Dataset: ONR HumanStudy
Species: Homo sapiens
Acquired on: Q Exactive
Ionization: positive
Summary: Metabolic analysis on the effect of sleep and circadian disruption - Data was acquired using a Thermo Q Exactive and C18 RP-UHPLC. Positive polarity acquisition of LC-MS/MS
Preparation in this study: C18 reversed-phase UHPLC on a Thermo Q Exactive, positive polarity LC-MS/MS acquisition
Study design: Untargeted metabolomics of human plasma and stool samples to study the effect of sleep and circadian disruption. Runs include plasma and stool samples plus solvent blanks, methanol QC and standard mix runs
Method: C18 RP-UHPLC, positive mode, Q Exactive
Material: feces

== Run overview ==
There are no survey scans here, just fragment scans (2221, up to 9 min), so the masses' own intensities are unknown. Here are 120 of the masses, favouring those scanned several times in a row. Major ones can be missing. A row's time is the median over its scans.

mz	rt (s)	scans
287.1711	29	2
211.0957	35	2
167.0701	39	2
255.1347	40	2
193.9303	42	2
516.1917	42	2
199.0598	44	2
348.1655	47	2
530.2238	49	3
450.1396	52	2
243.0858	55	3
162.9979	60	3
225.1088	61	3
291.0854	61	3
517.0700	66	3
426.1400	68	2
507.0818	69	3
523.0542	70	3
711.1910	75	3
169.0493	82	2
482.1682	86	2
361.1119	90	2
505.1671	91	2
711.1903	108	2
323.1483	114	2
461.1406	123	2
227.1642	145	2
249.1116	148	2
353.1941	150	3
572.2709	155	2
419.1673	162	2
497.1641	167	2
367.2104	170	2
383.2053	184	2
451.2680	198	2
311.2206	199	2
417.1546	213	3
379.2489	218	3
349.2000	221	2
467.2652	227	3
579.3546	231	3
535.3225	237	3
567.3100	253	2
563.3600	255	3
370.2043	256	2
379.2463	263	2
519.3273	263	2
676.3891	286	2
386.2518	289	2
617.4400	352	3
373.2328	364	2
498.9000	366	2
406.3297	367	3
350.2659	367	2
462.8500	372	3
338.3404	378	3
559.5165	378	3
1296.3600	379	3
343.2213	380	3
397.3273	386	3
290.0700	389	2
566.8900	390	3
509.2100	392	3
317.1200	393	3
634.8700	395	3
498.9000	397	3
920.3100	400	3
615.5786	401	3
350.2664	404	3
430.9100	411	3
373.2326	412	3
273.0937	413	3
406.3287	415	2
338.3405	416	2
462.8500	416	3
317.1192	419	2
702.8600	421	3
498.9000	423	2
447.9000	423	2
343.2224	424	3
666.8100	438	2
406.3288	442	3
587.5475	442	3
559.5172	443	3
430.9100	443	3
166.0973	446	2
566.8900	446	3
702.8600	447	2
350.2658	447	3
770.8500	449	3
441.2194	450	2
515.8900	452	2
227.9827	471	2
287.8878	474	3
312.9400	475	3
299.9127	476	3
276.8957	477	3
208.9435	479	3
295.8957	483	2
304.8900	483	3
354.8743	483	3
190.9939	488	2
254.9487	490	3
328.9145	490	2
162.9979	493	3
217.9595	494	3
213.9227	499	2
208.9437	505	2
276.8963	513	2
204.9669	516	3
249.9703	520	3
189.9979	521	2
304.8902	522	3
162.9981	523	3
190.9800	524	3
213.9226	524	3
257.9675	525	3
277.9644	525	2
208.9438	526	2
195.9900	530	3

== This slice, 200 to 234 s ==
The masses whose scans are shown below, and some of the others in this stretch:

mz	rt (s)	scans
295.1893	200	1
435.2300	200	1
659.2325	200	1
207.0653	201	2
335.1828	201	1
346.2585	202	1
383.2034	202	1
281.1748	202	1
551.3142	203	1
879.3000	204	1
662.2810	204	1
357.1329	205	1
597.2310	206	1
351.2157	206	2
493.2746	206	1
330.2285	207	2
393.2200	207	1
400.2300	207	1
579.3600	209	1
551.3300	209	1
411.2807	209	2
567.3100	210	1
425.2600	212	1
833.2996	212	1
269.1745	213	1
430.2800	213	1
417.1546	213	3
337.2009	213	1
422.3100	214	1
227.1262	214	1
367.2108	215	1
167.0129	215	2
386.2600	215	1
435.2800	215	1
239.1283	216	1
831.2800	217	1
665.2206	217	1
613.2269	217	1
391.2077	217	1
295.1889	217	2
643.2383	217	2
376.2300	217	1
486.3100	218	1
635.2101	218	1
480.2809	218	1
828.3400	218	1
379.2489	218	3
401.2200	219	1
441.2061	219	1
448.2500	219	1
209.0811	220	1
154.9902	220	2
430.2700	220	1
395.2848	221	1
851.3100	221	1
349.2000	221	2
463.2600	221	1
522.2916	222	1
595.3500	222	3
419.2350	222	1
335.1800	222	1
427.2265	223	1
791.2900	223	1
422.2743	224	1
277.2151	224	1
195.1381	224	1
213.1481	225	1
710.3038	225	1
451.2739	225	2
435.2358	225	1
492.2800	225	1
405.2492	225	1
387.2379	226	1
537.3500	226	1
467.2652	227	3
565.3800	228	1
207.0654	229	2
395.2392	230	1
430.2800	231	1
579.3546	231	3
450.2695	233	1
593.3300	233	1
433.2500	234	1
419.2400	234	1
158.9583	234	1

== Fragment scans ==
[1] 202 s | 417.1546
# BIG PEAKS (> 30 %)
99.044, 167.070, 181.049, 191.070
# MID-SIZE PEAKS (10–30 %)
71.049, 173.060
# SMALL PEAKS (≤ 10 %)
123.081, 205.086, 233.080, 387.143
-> Ion formula C22H25O8+; adduct and structure open.
Peak assignments:
  387.143 = C21H23O7+ (CH2O lost)
  233.080 = C13H13O4+ (C9H12O4 lost)
  205.086 = C12H13O3+
  191.070 = C11H11O3+
  181.049 = C9H9O4+
  173.060 = C11H9O2+
  167.070 = C9H11O3+
  123.081 = C8H11O+
  99.044 = C5H7O2+
  71.049 = C4H7O+

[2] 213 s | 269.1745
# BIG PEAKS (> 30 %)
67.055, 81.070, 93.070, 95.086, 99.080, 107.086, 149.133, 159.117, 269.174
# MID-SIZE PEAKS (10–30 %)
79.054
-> Ion formula C15H25O4+; adduct and structure open.
Peak assignments:
  269.174 = C15H25O4+ (precursor)
  159.117 = C12H15+
  149.133 = C11H17+ (C4H8O4 lost)
  107.086 = C8H11+ (C7H14O4 lost)
  99.080 = C6H11O+ (C9H14O3 lost)
  95.086 = C7H11+ (C8H14O4 lost)
  93.070 = C7H9+ (C8H16O4 lost)
  81.070 = C6H9+ (C9H16O4 lost)
  79.054 = C6H7+ (C9H18O4 lost)
  67.055 = C5H7+

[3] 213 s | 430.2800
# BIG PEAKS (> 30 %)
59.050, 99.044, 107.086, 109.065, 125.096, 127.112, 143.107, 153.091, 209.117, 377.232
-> Ion formula C22H40NO7+; adduct and structure open.
Peak assignments:
  377.232 = C22H33O5+ (2 H2O + NH3 lost)
  209.117 = C12H17O3+
  153.091 = C9H13O2+
  143.107 = C8H15O2+
  127.112 = C8H15O+
  125.096 = C8H13O+
  109.065 = C7H9O+
  107.086 = C8H11+
  99.044 = C5H7O2+
  59.050 = C3H7O+

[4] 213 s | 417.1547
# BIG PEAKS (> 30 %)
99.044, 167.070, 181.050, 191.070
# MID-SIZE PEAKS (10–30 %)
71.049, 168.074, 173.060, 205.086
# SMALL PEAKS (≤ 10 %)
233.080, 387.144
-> Ion formula C22H25O8+; adduct and structure open.
Peak assignments:
  387.144 = C21H23O7+ (CH2O lost)
  233.080 = C13H13O4+ (C9H12O4 lost)
  205.086 = C12H13O3+
  191.070 = C11H11O3+
  181.050 = C9H9O4+
  173.060 = C11H9O2+
  167.070 = C9H11O3+
  99.044 = C5H7O2+
  71.049 = C4H7O+

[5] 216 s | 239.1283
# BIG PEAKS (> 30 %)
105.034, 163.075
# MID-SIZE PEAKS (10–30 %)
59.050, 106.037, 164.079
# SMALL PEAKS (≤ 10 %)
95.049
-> Likely formula C13H18O4 ([M+H]+, ion C13H19O4+).
Candidates for C13H18O4 [M+H]+, with the chance of each:
  2-[2-(2-methoxyethoxy)ethoxy]-1-phenylethanone, COCCOCCOCC(=O)c1ccccc1 14%
  1-(2-hydroxypropoxy)propan-2-yl benzoate, CC(O)COCC(C)OC(=O)c1ccccc1 9%
  something else 77%
Peak assignments:
  163.075 = C10H11O2+ (C3H8O2 lost)
  105.034 = C7H5O+ (C6H14O3 lost)
  59.050 = C3H7O+ (C10H12O3 lost)

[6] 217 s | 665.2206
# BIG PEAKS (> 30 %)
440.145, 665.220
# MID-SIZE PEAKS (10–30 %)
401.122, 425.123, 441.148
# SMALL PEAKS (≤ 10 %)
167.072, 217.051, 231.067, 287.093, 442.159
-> Likely formula C33H38O13 ([M+Na]+, ion C33H38NaO13+). Likely class: Furanoid lignans.
Candidates for C33H38O13 [M+Na]+, with the chance of each:
  HDPP-syringaresinol, COc1cc(C(=O)C(CO)Oc2c(OC)cc(C3OCC4C(c5cc(OC)c(O)c(OC)c5)OCC34)cc2OC)cc(OC)c1O (in silico) 23%
  something else 77%
Peak assignments:
  665.220 = C33H38NaO13+ (precursor)
  287.093 = C16H15O5+
  231.067 = C13H11O4+
  217.051 = C12H9O4+

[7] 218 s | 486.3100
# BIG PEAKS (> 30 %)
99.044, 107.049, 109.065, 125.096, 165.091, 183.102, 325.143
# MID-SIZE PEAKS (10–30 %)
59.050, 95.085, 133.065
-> Tentative composition C25H44NO8+. Another ion of the same compound would help confirm this.
Peak assignments:
  183.102 = C10H15O3+
  165.091 = C10H13O2+
  133.065 = C9H9O+
  125.096 = C8H13O+
  109.065 = C7H9O+
  107.049 = C7H7O+
  99.044 = C5H7O2+
  95.085 = C7H11+
  59.050 = C3H7O+

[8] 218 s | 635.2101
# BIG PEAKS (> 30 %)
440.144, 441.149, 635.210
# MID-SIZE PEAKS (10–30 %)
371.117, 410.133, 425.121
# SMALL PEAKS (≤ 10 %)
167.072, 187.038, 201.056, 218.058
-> Likely formula C32H36O12 ([M+Na]+, ion C32H36NaO12+). Likely class: Furanoid lignans.
Candidates for C32H36O12 [M+Na]+, with the chance of each:
  COc1cc(C(=O)C(CO)Oc2c(OC)cc(C3OCC4C(c5cc(OC)c(O)c(OC)c5)OCC34)cc2OC)ccc1O (in silico) 16%
  something else 84%
Peak assignments:
  635.210 = C32H36NaO12+ (precursor)
  201.056 = C12H9O3+

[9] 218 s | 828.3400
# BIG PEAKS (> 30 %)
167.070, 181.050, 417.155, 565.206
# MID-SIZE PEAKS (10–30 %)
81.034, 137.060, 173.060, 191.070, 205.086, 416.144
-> Likely formula C42H50O16 ([M+NH4]+, ion C42H54NO16+).
Candidates for C42H50O16 [M+NH4]+, with the chance of each:
  COc1cc(C(O)C(CO)Oc2ccc(C(O)C(CO)Oc3c(OC)cc(C4OCC5C(c6cc(OC)c(O)c(OC)c6)OCC45)cc3OC)cc2OC)ccc1O 20%
  COc1cc(C(O)C(CO)Oc2c(OC)cc(C3OCC4C(c5cc(OC)c(OC(CO)C(O)c6ccc(O)c(OC)c6)c(OC)c5)OCC34)cc2OC)ccc1O 7%
  Phyllostadimer A, COc1cc(C(O)C2COC(c3cc(OC)c(O)c(OC)c3)C(C3COC(C(O)c4ccc(O)c(OC)c4)COC3c3cc(OC)c(O)c(OC)c3)CO2)ccc1O 3%
  something else 70%
Peak assignments:
  565.206 = C31H33O10+
  417.155 = C22H25O8+
  416.144 = C32H18N+
  205.086 = C12H13O3+
  191.070 = C11H11O3+
  181.050 = C9H9O4+
  173.060 = C11H9O2+
  167.070 = C9H11O3+
  137.060 = C8H9O2+
  81.034 = C5H5O+

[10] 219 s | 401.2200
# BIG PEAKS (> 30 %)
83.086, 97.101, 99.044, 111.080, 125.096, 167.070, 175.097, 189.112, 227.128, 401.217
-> Tentative composition C20H33O8+.
Peak assignments:
  401.217 = C20H33O8+ (precursor)
  227.128 = C12H19O4+ (C8H14O4 lost)
  189.112 = C9H17O4+
  175.097 = C8H15O4+
  167.070 = C9H11O3+
  125.096 = C8H13O+
  111.080 = C7H11O+
  99.044 = C5H7O2+
  97.101 = C7H13+
  83.086 = C6H11+

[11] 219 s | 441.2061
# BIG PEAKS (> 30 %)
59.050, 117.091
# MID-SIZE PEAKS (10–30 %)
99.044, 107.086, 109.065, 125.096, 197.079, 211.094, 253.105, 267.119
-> Likely formula C20H34O9 ([M+Na]+, ion C20H34NaO9+).
Peak assignments:
  267.119 = C12H20NaO5+ (C8H14O4 lost)
  253.105 = C11H18NaO5+ (C9H16O4 lost)
  211.094 = C9H16NaO4+
  197.079 = C8H14NaO4+
  125.096 = C8H13O+
  117.091 = C6H13O2+
  109.065 = C7H9O+
  107.086 = C8H11+
  99.044 = C5H7O2+
  59.050 = C3H7O+

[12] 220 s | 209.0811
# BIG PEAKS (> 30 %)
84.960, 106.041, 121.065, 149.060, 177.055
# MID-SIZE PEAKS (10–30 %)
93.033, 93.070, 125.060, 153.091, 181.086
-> Ion formula C11H13O4+; adduct and structure open.
Peak assignments:
  181.086 = C10H13O3+ (CO lost)
  177.055 = C10H9O3+ (CH4O lost)
  153.091 = C9H13O2+ (C2O2 lost)
  149.060 = C9H9O2+ (C2H4O2 lost)
  125.060 = C7H9O2+ (C4H4O2 lost)
  121.065 = C8H9O+ (C3H4O3 lost)
  93.070 = C7H9+ (C4H4O4 lost)
  93.033 = C6H5O+ (C5H8O3 lost)

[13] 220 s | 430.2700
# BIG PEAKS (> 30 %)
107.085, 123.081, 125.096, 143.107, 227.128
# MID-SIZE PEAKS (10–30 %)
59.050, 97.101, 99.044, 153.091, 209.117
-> Low-mass fragments fit 107.085 C8H11+, 97.101 C7H13+, 59.050 C3H7O+. Tentative formulas, best first: C24H36N3O4+, score 0.10. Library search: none.

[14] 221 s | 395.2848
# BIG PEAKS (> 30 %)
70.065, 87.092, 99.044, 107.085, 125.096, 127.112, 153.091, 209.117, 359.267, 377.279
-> Low-mass fragments fit 107.085 C8H11+, 87.092 C4H11N2+, 70.065 C4H8N+. No confident formula. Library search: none.

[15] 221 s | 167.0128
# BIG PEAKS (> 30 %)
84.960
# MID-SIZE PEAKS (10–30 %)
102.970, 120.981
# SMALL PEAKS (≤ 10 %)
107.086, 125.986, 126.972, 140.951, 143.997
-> Reads as inorganic or metal-containing ion.

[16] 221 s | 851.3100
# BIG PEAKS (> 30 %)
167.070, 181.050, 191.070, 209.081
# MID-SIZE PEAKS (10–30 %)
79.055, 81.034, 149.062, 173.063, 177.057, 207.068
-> Low-mass fragments fit 79.055 C6H7+. No confident formula. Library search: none.

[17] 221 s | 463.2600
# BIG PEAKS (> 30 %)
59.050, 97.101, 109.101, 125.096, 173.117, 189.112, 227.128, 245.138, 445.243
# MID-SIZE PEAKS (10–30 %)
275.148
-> Low-mass fragments fit 109.101 C8H13+, 97.101 C7H13+, 59.050 C3H7O+. No confident formula. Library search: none.

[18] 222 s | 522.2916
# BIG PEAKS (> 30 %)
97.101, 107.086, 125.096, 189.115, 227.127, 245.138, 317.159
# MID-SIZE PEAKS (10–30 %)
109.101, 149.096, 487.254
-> Tentative composition C24H44NO11+.
Peak assignments:
  487.254 = C24H39O10+ (H2O + NH3 lost)
  317.159 = C15H25O7+
  245.138 = C12H21O5+
  227.127 = C12H19O4+
  149.096 = C10H13O+
  125.096 = C8H13O+
  109.101 = C8H13+
  107.086 = C8H11+
  97.101 = C7H13+

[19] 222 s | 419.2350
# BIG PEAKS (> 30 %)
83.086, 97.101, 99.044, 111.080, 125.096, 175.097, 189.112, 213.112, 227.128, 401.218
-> Low-mass fragments fit 97.101 C7H13+, 83.086 C6H11+. No confident formula. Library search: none.

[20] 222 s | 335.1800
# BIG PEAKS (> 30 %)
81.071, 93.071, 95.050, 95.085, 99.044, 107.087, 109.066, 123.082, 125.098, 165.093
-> Low-mass fragments fit 109.066 C7H9O+, 107.087 C8H11+, 95.085 C7H11+, 95.050 C6H7O+, 93.071 C7H9+, 81.071 C6H9+. No confident formula. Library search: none.

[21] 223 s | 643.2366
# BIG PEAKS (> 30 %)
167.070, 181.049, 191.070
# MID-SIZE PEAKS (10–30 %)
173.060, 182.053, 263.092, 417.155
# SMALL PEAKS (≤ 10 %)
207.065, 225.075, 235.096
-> Appears at about the same time as scan 6, and the two masses fit one molecule, C33H38O13, as [M+Na]+ there and [M+H]+ here. The ion is then C33H39O13+.
Peak assignments:
  417.155 = C22H25O8+
  263.092 = C14H15O5+
  235.096 = C13H15O4+
  225.075 = C11H13O5+
  207.065 = C11H11O4+
  191.070 = C11H11O3+
  181.049 = C9H9O4+
  173.060 = C11H9O2+
  167.070 = C9H11O3+

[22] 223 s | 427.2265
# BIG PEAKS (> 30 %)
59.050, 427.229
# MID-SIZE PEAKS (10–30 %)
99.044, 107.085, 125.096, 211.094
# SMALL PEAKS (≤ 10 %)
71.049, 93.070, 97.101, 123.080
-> Likely formula C20H36O8 ([M+Na]+, ion C20H36NaO8+).
Peak assignments:
  427.229 = C20H36NaO8+ (precursor)
  211.094 = C9H16NaO4+
  125.096 = C8H13O+
  123.080 = C8H11O+
  107.085 = C8H11+
  99.044 = C5H7O2+
  97.101 = C7H13+
  93.070 = C7H9+
  71.049 = C4H7O+
  59.050 = C3H7O+

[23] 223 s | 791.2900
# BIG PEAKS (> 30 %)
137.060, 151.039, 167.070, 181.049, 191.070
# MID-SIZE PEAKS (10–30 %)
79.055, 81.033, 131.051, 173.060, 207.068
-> Tentative composition C42H47O15+.
Peak assignments:
  191.070 = C11H11O3+
  181.049 = C9H9O4+
  173.060 = C11H9O2+
  167.070 = C9H11O3+
  151.039 = C8H7O3+
  137.060 = C8H9O2+
  81.033 = C5H5O+
  79.055 = C6H7+

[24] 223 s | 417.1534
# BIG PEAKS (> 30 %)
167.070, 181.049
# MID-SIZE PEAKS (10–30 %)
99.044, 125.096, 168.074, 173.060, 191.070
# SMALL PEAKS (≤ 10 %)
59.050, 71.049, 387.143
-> Likely formula C22H24O8 ([M+H]+, ion C22H25O8+).
Candidates, with the chance of each:
  COc1cc(C2OCC3C(c4cc(OC)c5c(c4)OCO5)OCC23)cc(OC)c1O as [M+H]+ 7%
  COc1cc(C2OCC3C(c4cc(OC)c(O)c(OC)c4)OCC23)cc(C=O)c1O as [M+H]+ 4%
  Ciwujiatone, COc1cc(C(=O)C2COC(c3cc(OC)c(O)c(OC)c3)C2CO)cc(OC)c1O as [M+H-H2O]+ 4%
  1-Acetoxypinoresinol, COc1cc(C2OCC3(OC(C)=O)C(c4ccc(O)c(OC)c4)OCC23)ccc1O as [M+H]+ 4%
  something else 81%
Peak assignments:
  387.143 = C21H23O7+ (CH2O lost)
  191.070 = C11H11O3+
  181.049 = C9H9O4+
  173.060 = C11H9O2+
  167.070 = C9H11O3+
  125.096 = C8H13O+
  99.044 = C5H7O2+
  71.049 = C4H7O+
  59.050 = C3H7O+

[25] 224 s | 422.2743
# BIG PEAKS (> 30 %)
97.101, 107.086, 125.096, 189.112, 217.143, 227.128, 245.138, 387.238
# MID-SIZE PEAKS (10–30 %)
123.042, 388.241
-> Comes out with scan 22, and the two masses fit one molecule, C20H36O8, as [M+Na]+ there and [M+NH4]+ here. So this ion is probably C20H40NO8+.
Peak assignments:
  387.238 = C20H35O7+ (H2O + NH3 lost)
  245.138 = C12H21O5+ (C8H19NO3 lost)
  227.128 = C12H19O4+
  217.143 = C11H21O4+
  189.112 = C9H17O4+
  125.096 = C8H13O+
  107.086 = C8H11+
  97.101 = C7H13+

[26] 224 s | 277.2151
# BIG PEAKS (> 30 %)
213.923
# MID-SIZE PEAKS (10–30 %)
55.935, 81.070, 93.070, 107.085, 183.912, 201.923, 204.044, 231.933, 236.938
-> Tentative composition C18H29O2+. Much of the strong signal is not assigned to this ion.

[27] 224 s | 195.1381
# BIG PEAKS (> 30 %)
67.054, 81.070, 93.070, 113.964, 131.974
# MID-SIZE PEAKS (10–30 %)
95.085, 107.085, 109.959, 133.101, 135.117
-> Ion formula C12H19O2+; adduct and structure open.
Peak assignments:
  135.117 = C10H15+ (C2H4O2 lost)
  133.101 = C10H13+ (C2H6O2 lost)
  107.085 = C8H11+ (C4H8O2 lost)
  95.085 = C7H11+ (C5H8O2 lost)
  93.070 = C7H9+ (C5H10O2 lost)
  81.070 = C6H9+ (C6H10O2 lost)
  67.054 = C5H7+ (C7H12O2 lost)

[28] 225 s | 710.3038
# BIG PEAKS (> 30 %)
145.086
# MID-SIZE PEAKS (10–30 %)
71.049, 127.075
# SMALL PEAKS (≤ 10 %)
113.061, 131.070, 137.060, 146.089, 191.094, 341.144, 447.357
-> Tentative composition C34H48NO15+.
Peak assignments:
  145.086 = C7H13O3+
  137.060 = C8H9O2+
  131.070 = C6H11O3+
  127.075 = C7H11O2+
  113.061 = C6H9O2+
  71.049 = C4H7O+

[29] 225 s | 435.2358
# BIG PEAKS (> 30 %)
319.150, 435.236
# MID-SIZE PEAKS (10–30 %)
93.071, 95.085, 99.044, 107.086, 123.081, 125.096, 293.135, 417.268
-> Tentative composition C24H35O7+. This scan alone may not settle the call.
Peak assignments:
  435.236 = C24H35O7+ (precursor)
  125.096 = C8H13O+
  123.081 = C8H11O+
  107.086 = C8H11+
  99.044 = C5H7O2+
  95.085 = C7H11+
  93.071 = C7H9+

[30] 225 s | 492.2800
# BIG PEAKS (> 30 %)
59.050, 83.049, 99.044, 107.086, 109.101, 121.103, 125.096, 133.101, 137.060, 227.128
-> Tentative composition C23H42NO10+. This scan alone may not settle the call.
Peak assignments:
  227.128 = C12H19O4+
  137.060 = C8H9O2+
  133.101 = C10H13+
  125.096 = C8H13O+
  121.103 = C9H13+
  109.101 = C8H13+
  107.086 = C8H11+
  99.044 = C5H7O2+
  83.049 = C5H7O+
  59.050 = C3H7O+

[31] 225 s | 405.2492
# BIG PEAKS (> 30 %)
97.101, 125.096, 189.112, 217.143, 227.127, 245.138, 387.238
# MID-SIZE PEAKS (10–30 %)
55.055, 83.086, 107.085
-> Tentative composition C20H37O8+.
Peak assignments:
  387.238 = C20H35O7+ (H2O lost)
  245.138 = C12H21O5+ (C8H16O3 lost)
  227.127 = C12H19O4+ (C8H18O4 lost)
  217.143 = C11H21O4+ (C9H16O4 lost)
  189.112 = C9H17O4+
  125.096 = C8H13O+
  107.085 = C8H11+
  97.101 = C7H13+
  83.086 = C6H11+
  55.055 = C4H7+

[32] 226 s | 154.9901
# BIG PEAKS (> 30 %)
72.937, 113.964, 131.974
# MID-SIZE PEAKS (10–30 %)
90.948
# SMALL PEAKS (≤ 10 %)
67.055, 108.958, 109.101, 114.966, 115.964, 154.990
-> Reads as inorganic or metal-containing ion.

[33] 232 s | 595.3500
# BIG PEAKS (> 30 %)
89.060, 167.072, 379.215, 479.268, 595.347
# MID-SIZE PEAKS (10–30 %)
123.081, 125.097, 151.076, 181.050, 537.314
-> Low-mass fragments fit 125.097 C8H13O+, 89.060 C4H9O2+. No confident formula. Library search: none.

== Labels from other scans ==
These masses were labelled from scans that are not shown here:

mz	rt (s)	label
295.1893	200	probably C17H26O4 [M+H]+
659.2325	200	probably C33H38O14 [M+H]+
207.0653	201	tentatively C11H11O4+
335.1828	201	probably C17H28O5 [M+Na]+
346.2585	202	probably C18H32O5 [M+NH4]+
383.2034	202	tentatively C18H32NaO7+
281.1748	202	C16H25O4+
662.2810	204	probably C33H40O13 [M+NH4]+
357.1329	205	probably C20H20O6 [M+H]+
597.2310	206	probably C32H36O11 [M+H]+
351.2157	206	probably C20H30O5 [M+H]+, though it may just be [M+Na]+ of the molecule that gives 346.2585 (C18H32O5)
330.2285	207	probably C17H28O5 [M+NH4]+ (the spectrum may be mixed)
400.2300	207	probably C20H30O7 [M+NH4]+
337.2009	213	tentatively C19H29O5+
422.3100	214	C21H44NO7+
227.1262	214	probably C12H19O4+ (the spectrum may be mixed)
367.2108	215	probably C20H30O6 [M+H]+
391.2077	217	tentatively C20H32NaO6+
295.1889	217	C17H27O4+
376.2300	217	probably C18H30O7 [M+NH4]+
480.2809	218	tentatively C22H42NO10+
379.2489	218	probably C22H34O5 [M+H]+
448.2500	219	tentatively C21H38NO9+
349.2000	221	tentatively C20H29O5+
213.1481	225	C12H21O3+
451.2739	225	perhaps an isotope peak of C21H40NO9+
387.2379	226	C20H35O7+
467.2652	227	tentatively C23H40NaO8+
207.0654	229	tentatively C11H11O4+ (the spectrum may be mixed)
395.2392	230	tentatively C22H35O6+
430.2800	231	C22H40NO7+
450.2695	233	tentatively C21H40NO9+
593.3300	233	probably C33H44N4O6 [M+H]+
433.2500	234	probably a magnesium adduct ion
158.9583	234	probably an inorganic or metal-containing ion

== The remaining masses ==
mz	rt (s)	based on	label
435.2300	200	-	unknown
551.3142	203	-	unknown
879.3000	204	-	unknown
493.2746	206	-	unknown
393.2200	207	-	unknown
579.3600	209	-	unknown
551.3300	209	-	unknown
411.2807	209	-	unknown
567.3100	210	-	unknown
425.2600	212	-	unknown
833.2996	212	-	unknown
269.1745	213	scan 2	C15H25O4+
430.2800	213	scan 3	C22H40NO7+
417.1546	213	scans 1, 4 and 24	probably C22H24O8 [M+H]+
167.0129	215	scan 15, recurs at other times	probably an inorganic or metal-containing ion (perhaps background, or a peak's tail)
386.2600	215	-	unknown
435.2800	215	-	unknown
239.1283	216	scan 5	probably C13H18O4 [M+H]+
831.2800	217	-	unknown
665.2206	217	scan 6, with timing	probably [M+Na]+ of the molecule that gives 643.2383 (C33H38O13)
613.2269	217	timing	probably [M+H]+ of the molecule that gives 635.2101 (C32H36O12)
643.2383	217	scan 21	probably C33H38O13 [M+H]+
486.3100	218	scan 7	tentatively C25H44NO8+
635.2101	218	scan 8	probably C32H36O12 [M+Na]+
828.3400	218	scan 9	probably C42H50O16 [M+NH4]+
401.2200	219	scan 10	tentatively C20H33O8+
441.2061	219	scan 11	probably C20H34O9 [M+Na]+
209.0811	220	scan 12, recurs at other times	C11H13O4+ (perhaps background, or a peak's tail)
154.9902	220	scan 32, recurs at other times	probably an inorganic or metal-containing ion (perhaps background, or a peak's tail)
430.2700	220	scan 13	unknown
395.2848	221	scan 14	unknown
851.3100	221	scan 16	unknown
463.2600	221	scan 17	unknown
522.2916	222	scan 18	tentatively C24H44NO11+
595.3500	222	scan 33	unknown
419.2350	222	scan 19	unknown
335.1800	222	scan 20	unknown
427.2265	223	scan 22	probably C20H36O8 [M+Na]+
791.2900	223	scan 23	tentatively C42H47O15+
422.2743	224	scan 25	tentatively C20H40NO8+
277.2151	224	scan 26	tentatively C18H29O2+ (the spectrum may be mixed)
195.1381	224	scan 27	C12H19O2+
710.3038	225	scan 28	tentatively C34H48NO15+
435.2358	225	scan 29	tentatively C24H35O7+
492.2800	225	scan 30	tentatively C23H42NO10+
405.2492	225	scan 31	tentatively C20H37O8+
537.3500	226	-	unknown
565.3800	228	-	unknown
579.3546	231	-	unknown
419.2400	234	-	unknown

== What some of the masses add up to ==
- At 217 s, 2 masses probably come from one molecule, C33H38O13: 643.2383 [M+H]+ and 665.2206 [M+Na]+.
- At 218 s, 2 masses probably come from one molecule, C32H36O12: 635.2101 [M+Na]+ and 613.2269 [M+H]+.